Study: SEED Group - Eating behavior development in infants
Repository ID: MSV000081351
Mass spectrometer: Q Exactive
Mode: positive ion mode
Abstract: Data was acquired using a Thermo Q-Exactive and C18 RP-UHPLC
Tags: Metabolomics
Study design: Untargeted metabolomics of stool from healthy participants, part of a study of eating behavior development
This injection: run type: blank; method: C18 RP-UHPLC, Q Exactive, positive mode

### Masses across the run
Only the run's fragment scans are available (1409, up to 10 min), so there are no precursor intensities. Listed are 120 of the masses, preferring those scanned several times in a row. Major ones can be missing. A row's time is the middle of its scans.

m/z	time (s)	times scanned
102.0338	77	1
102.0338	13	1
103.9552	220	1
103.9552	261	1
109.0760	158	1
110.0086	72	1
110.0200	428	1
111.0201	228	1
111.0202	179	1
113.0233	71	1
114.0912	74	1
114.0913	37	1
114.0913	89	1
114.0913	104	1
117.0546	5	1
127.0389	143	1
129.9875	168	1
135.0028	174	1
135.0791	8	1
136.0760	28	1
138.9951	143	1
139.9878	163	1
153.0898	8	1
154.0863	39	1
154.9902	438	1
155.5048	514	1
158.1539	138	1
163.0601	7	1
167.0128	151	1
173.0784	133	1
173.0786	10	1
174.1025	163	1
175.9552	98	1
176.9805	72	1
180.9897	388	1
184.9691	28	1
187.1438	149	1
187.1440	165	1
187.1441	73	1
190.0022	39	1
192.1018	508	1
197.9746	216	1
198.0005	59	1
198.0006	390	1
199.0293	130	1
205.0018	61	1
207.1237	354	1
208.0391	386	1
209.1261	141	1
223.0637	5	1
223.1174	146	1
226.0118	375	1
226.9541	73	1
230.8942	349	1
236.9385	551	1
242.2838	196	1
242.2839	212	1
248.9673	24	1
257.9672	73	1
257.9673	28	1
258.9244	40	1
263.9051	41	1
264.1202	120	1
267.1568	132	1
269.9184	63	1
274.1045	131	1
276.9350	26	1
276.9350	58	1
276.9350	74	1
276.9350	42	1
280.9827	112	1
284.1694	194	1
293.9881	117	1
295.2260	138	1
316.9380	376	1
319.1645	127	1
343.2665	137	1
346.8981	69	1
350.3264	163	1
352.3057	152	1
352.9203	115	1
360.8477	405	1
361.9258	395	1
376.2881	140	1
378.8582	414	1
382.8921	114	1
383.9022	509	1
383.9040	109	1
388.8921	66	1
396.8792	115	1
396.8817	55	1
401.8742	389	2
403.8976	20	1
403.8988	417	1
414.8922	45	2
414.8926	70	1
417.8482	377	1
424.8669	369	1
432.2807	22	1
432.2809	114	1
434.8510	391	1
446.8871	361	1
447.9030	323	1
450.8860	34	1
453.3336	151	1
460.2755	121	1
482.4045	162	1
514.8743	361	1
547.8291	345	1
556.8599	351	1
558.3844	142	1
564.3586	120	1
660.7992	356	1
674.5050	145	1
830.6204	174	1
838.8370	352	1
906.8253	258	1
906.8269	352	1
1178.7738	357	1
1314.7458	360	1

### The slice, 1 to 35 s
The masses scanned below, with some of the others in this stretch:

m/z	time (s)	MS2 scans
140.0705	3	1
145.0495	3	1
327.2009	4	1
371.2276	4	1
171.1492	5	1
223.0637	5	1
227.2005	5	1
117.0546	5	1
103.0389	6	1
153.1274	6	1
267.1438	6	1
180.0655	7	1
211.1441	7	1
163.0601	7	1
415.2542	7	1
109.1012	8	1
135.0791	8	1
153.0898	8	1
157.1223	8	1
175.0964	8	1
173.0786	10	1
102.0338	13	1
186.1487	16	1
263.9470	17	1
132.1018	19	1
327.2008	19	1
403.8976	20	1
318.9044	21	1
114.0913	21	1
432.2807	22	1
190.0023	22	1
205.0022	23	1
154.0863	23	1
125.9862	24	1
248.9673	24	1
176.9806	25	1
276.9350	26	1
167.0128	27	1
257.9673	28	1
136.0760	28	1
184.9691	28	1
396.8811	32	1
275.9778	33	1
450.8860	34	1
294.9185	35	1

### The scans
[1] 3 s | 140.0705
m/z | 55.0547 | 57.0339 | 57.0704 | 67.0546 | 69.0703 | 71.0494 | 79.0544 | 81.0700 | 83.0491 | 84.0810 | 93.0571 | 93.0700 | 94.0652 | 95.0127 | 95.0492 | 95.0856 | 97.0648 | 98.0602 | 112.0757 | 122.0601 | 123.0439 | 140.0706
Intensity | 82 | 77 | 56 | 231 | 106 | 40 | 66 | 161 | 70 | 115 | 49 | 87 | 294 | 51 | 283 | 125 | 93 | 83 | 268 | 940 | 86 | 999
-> Ion formula C7H10NO2+; adduct and structure open.
Assigned peaks: 55.0547: C4H7+; 57.0339: C3H5O+; 57.0704: C4H9+; 67.0546: C5H7+; 69.0703: C5H9+; 71.0494: C4H7O+; 79.0544: C6H7+; 81.0700: C6H9+; 83.0491: C5H7O+; 84.0810: C5H10N+; 94.0652: C6H8N+; 95.0127: C5H3O2+; 95.0492: C6H7O+; 97.0648: C6H9O+; 98.0602: C5H8NO+; 112.0757: C6H10NO+; 122.0601: C7H8NO+; 123.0439: C7H7O2+; 140.0706: precursor

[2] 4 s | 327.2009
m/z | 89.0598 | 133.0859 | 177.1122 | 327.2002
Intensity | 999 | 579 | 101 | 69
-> Best structure, with high confidence: heptaethylene glycol, OCCOCCOCCOCCOCCOCCOCCO (C14H30O8, [M+H]+).
Chance of each structure for C14H30O8 [M+H]+: heptaethylene glycol, OCCOCCOCCOCCOCCOCCOCCO, p=0.97; something else, p=0.03
Assigned peaks: 89.0598: C4H9O2+; 133.0859: C6H13O3+; 177.1122: C8H17O4+; 327.2002: precursor

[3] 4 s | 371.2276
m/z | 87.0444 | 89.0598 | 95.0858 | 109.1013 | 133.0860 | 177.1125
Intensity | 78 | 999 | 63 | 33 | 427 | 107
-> Best structure, with high confidence: Octaethylene glycol, OCCOCCOCCOCCOCCOCCOCCOCCO (C16H34O9, [M+H]+). Class: Organooxygen compounds.
Chance of each structure for C16H34O9 [M+H]+: Octaethylene glycol, OCCOCCOCCOCCOCCOCCOCCOCCO, p=0.91; something else, p=0.09
Assigned peaks: 87.0444: C4H7O2+; 89.0598: C4H9O2+; 95.0858: C7H11+; 133.0860: C6H13O3+; 177.1125: C8H17O4+

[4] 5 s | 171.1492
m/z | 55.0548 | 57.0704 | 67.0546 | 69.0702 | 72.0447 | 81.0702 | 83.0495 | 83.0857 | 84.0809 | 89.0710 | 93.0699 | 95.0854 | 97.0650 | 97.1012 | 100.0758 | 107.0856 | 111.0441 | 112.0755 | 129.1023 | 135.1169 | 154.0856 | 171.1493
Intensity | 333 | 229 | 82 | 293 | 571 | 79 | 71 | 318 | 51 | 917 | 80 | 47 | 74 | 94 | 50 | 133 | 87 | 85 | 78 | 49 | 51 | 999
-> Likely formula C9H18N2O ([M+H]+, ion C9H19N2O+).
Chance of each structure for C9H18N2O [M+H]+: 3-Cyclohexyl-1,1-dimethylurea, CN(C)C(=O)NC1CCCCC1, p=0.20; something else, p=0.80
Assigned peaks: 55.0548: C4H7+; 57.0704: C4H9+; 67.0546: C5H7+; 69.0702: C5H9+; 72.0447: C3H6NO+; 81.0702: C6H9+; 83.0495: C5H7O+; 83.0857: C6H11+; 84.0809: C5H10N+; 89.0710: C3H9N2O+; 93.0699: C7H9+; 95.0854: C7H11+; 97.0650: C6H9O+; 97.1012: C7H13+; 100.0758: C5H10NO+; 107.0856: C8H11+; 112.0755: C6H10NO+; 129.1023: C6H13N2O+; 171.1493: precursor

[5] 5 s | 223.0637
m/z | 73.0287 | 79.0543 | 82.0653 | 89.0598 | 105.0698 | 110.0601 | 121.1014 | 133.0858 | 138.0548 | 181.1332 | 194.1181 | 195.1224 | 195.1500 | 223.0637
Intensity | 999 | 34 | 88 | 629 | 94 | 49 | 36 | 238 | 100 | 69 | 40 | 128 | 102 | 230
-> Small ions: 133.0858 C6H13O3+, 105.0698 C8H9+, 89.0598 C4H9O2+, 82.0653 C5H8N+, 73.0287 C3H5O2+. Often a marker: 133.0858 (polyethylene glycol unit), 89.0598 (polyethylene glycol unit); isomers are possible.

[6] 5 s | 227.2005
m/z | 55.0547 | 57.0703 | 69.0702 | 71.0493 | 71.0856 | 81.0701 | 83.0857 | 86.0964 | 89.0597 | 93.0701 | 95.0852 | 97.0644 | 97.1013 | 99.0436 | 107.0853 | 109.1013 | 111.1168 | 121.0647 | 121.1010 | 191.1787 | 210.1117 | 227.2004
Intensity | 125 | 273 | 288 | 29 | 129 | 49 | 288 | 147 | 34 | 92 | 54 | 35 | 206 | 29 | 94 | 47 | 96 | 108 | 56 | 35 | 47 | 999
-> Precursor loses 2 H2O to 191.1787. Small ions: 111.1168 C8H15+, 109.1013 C8H13+, 97.1013 C7H13+, 95.0852 C7H11+, 89.0597 C4H9O2+, 83.0857 C6H11+, 81.0701 C6H9+, 71.0856 C5H11+, 71.0493 C4H7O+, 69.0702 C5H9+, 57.0703 C4H9+, 55.0547 C4H7+.

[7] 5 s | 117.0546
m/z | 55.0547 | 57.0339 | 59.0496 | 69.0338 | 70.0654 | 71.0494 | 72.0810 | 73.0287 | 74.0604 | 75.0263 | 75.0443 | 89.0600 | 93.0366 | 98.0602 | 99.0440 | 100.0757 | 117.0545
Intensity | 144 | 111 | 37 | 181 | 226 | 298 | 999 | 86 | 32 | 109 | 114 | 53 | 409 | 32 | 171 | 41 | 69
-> Precursor loses H2O to 99.0440, C2H2O to 75.0443, CH2O2 to 71.0494, C2H4O2 to 57.0339. Small ions: 99.0440 C5H7O2+, 89.0600 C4H9O2+, 75.0443 C3H7O2+, 73.0287 C3H5O2+, 71.0494 C4H7O+, 69.0338 C4H5O+, 57.0339 C3H5O+, 55.0547 C4H7+.

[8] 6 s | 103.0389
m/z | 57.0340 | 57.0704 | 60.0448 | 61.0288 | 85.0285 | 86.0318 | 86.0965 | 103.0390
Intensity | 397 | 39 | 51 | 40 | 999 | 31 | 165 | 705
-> Precursor loses H2O to 85.0285, CH2O2 to 57.0340. Small ions: 85.0285 C4H5O2+, 57.0340 C3H5O+.

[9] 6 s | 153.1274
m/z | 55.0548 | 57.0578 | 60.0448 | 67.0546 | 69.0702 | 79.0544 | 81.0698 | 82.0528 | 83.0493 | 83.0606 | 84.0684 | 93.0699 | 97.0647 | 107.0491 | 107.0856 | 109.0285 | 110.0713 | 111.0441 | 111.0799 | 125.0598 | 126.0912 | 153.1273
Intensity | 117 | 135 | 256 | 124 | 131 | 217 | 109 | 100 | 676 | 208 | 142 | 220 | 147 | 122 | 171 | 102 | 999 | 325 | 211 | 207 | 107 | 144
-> Ion formula C10H17O+; adduct and structure open.

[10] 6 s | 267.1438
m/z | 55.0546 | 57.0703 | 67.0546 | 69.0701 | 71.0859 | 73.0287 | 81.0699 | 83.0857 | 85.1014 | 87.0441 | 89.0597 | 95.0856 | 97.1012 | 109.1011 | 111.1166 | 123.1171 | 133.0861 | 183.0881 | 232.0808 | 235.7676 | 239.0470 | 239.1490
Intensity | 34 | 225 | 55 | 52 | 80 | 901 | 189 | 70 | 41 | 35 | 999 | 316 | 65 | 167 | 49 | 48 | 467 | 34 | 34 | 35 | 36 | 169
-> Likely formula C11H22O7 ([M+H]+, ion C11H23O7+).
Chance of each structure for C11H22O7 [M+H]+: O=COCCOCCOCCOCCOCCO (in silico), p=0.20; something else, p=0.80
Assigned peaks: 57.0703: C4H9+; 67.0546: C5H7+; 69.0701: C5H9+; 71.0859: C5H11+; 73.0287: C3H5O2+; 81.0699: C6H9+; 83.0857: C6H11+; 85.1014: C6H13+; 89.0597: C4H9O2+; 95.0856: C7H11+; 97.1012: C7H13+; 109.1011: C8H13+; 111.1166: C8H15+; 123.1171: C9H15+; 133.0861: C6H13O3+; 239.1490: C10H23O6+

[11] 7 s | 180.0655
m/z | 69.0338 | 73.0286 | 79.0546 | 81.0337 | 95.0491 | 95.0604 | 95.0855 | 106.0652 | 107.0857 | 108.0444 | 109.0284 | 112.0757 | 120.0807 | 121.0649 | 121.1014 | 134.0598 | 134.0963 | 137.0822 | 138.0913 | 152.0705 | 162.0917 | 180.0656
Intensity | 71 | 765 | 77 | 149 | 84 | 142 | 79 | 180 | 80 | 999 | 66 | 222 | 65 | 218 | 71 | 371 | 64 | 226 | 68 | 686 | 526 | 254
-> Ion formula C9H10NO3+; adduct and structure open.
Assigned peaks: 69.0338: C4H5O+; 73.0286: C3H5O2+; 79.0546: C6H7+; 81.0337: C5H5O+; 95.0491: C6H7O+; 106.0652: C7H8N+; 108.0444: C6H6NO+; 109.0284: C6H5O2+; 121.0649: C8H9O+; 134.0598: C8H8NO+; 152.0705: C8H10NO2+; 180.0656: precursor

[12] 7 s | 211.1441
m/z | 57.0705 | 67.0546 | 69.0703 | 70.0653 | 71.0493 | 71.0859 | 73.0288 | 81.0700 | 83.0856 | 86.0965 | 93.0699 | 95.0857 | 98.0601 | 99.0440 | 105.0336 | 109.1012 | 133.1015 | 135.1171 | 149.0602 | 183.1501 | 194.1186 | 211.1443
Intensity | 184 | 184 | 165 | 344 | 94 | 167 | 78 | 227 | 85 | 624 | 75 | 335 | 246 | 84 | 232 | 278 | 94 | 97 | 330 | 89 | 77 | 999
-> Ion formula C11H19N2O2+; adduct and structure open.
Assigned peaks: 57.0705: C4H9+; 67.0546: C5H7+; 69.0703: C5H9+; 70.0653: C4H8N+; 71.0493: C4H7O+; 71.0859: C5H11+; 73.0288: C3H5O2+; 81.0700: C6H9+; 83.0856: C6H11+; 86.0965: C5H12N+; 93.0699: C7H9+; 95.0857: C7H11+; 98.0601: C5H8NO+; 99.0440: C5H7O2+; 105.0336: C7H5O+; 109.1012: C8H13+; 133.1015: C10H13+; 135.1171: C10H15+; 183.1501: C10H19N2O+; 211.1443: precursor

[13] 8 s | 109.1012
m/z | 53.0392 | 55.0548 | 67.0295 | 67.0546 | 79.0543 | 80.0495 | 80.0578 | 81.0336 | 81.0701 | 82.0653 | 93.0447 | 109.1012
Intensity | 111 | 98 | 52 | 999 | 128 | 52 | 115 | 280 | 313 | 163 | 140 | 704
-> Ion formula C8H13+; adduct and structure open.
Assigned peaks: 53.0392: C4H5+; 55.0548: C4H7+; 67.0546: C5H7+; 79.0543: C6H7+; 81.0701: C6H9+; 109.1012: precursor

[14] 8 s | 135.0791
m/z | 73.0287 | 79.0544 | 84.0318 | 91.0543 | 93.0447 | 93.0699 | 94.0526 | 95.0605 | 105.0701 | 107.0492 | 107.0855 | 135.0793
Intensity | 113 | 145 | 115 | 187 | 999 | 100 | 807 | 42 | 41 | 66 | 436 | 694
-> Small ions: 107.0855 C8H11+, 107.0492 C7H7O+, 93.0699 C7H9+, 93.0447 C5H5N2+, 91.0543 C7H7+, 79.0544 C6H7+. Often a marker: 91.0543 (benzyl or tropylium); isomers are possible.

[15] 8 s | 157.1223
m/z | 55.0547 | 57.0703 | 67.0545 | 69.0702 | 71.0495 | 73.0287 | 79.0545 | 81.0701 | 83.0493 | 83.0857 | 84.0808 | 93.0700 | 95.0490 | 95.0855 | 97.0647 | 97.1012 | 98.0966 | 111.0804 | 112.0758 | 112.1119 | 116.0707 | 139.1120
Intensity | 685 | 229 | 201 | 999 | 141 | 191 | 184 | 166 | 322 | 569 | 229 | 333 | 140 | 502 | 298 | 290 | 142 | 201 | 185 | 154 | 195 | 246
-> Precursor loses H2O to 139.1120, C2H6O to 111.0804, C2H4O2 to 97.1012. Small ions: 139.1120 C9H15O+, 112.1119 C7H14N+, 112.0758 C6H10NO+, 111.0804 C7H11O+, 98.0966 C6H12N+, 97.1012 C7H13+, 97.0647 C6H9O+, 95.0855 C7H11+, 84.0808 C5H10N+, 83.0857 C6H11+, 83.0493 C5H7O+, 81.0701 C6H9+, 73.0287 C3H5O2+, 71.0495 C4H7O+, 69.0702 C5H9+, 67.0545 C5H7+, 57.0703 C4H9+, 55.0547 C4H7+. Often a marker: 84.0808 (lysine or pipecolate immonium); isomers are possible.

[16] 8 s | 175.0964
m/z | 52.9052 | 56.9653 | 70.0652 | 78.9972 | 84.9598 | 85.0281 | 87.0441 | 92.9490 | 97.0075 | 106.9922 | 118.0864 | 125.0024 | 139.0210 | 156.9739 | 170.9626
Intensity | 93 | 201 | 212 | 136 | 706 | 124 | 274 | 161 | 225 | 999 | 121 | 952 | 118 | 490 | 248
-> Small ions: 118.0864 C5H12NO2+, 87.0441 C4H7O2+, 85.0281 C4H5O2+, 70.0652 C4H8N+. Often a marker: 70.0652 (proline immonium); isomers are possible.

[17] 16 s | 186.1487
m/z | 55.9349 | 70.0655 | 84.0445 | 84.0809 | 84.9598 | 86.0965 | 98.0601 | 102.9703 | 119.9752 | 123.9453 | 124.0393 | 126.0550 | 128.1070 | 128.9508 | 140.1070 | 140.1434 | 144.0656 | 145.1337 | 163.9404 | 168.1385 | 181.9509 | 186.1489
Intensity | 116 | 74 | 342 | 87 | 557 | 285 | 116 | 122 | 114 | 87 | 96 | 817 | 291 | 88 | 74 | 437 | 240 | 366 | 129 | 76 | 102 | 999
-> Likely formula C10H19NO2 ([M+H]+, ion C10H20NO2+).

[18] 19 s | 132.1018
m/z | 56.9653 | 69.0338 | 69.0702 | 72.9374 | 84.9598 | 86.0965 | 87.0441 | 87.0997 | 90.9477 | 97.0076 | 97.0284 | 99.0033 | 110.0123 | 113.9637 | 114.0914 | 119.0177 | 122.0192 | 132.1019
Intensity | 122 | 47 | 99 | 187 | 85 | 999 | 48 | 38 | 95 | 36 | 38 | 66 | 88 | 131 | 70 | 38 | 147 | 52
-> Likely formula C6H13NO2 ([M+H]+, ion C6H14NO2+). Class: Carboxylic acids and derivatives.
Chance of each structure for C6H13NO2 [M+H]+: Leucine, CC(C)CC(N)C(=O)O, p=0.24; Isoleucine, CCC(C)C(N)C(=O)O, p=0.12; Norleucine, CCCCC(N)C(=O)O, p=0.05; something else, p=0.59
Assigned peaks: 69.0338: C4H5O+; 69.0702: C5H9+; 86.0965: C5H12N+; 87.0441: C4H7O2+; 114.0914: C6H12NO+; 132.1019: precursor

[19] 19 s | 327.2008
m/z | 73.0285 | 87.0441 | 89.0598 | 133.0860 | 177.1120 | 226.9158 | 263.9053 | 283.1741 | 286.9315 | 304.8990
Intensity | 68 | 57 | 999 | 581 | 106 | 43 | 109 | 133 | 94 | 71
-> Best structure, with high confidence: heptaethylene glycol, OCCOCCOCCOCCOCCOCCOCCO (C14H30O8, [M+H]+). Class: Organooxygen compounds.
Chance of each structure for C14H30O8 [M+H]+: heptaethylene glycol, OCCOCCOCCOCCOCCOCCOCCO, p=0.98; something else, p=0.02
Assigned peaks: 73.0285: C3H5O2+; 87.0441: C4H7O2+; 89.0598: C4H9O2+; 133.0860: C6H13O3+; 177.1120: C8H17O4+; 283.1741: C12H27O7+

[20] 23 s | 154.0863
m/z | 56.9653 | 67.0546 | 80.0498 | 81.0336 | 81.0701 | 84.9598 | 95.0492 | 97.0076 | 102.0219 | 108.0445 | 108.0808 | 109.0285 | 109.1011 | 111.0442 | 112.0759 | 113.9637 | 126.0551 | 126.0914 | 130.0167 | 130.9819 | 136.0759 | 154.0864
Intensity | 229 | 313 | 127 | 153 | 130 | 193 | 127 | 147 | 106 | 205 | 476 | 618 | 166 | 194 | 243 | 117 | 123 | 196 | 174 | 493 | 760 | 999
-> Ion formula C8H12NO2+; adduct and structure open.
Chance of each structure for C8H11NO2 [M+H]+: 4-Deoxypyridoxine, Cc1ncc(CO)c(C)c1O, p=0.46; 9-azabicyclo[3.3.1]nonane-2,6-dione, O=C1CCC2NC1CCC2=O, p=0.03; something else, p=0.51
Assigned peaks: 67.0546: C5H7+; 80.0498: C5H6N+; 81.0336: C5H5O+; 81.0701: C6H9+; 95.0492: C6H7O+; 108.0445: C6H6NO+; 108.0808: C7H10N+; 109.0285: C6H5O2+; 111.0442: C6H7O2+; 112.0759: C6H10NO+; 126.0551: C6H8NO2+; 126.0914: C7H12NO+; 136.0759: C8H10NO+; 154.0864: precursor

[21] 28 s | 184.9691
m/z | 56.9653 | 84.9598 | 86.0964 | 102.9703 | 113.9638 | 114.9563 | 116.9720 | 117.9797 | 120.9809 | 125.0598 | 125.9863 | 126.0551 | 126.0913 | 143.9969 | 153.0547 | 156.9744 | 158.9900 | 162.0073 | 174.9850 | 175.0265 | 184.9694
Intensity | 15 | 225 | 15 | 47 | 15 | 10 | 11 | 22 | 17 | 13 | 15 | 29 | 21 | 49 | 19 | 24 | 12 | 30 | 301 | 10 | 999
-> Unassigned.

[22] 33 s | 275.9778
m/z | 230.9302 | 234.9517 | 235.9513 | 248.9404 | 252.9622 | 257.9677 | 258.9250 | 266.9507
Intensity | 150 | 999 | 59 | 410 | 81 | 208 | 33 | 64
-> Reads as inorganic or metal-containing ion.

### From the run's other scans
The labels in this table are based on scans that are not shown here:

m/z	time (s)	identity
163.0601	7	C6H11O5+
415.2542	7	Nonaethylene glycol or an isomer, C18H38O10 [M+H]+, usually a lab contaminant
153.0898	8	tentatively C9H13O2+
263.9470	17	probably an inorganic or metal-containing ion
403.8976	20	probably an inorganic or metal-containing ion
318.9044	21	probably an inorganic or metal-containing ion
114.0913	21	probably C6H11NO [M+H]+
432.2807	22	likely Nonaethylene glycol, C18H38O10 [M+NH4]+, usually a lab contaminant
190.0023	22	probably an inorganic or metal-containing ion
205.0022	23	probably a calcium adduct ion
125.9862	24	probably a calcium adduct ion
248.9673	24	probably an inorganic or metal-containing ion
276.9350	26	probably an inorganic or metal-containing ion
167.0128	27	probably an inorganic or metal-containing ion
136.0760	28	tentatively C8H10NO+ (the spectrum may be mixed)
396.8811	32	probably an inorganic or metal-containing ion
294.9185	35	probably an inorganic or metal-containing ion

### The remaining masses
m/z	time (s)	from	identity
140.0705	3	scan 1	C7H10NO2+
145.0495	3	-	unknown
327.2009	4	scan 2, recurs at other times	heptaethylene glycol, C14H30O8 [M+H]+, usually a lab contaminant (perhaps background, or a peak's tail)
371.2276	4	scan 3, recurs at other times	Octaethylene glycol, C16H34O9 [M+H]+, usually a lab contaminant (perhaps background, or a peak's tail)
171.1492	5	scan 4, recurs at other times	probably C9H18N2O [M+H]+ (perhaps background, or a peak's tail)
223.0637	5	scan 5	unknown
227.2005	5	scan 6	unknown
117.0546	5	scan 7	unknown
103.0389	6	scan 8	unknown
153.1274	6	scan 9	probably C10H17O+
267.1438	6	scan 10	probably C11H22O7 [M+H]+
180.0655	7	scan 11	C9H10NO3+
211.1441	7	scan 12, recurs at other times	C11H19N2O2+ (perhaps background, or a peak's tail)
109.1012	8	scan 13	C8H13+
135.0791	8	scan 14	unknown
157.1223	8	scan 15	unknown
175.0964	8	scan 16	unknown
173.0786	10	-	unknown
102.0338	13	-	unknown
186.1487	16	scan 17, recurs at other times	probably C10H19NO2 [M+H]+ (perhaps background, or a peak's tail)
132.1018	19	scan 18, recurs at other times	probably C6H13NO2 [M+H]+ (perhaps background, or a peak's tail)
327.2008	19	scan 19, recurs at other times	heptaethylene glycol, C14H30O8 [M+H]+, usually a lab contaminant (perhaps background, or a peak's tail)
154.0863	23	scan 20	C8H12NO2+
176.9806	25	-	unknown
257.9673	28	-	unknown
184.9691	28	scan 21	unknown
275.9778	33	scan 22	probably an inorganic or metal-containing ion
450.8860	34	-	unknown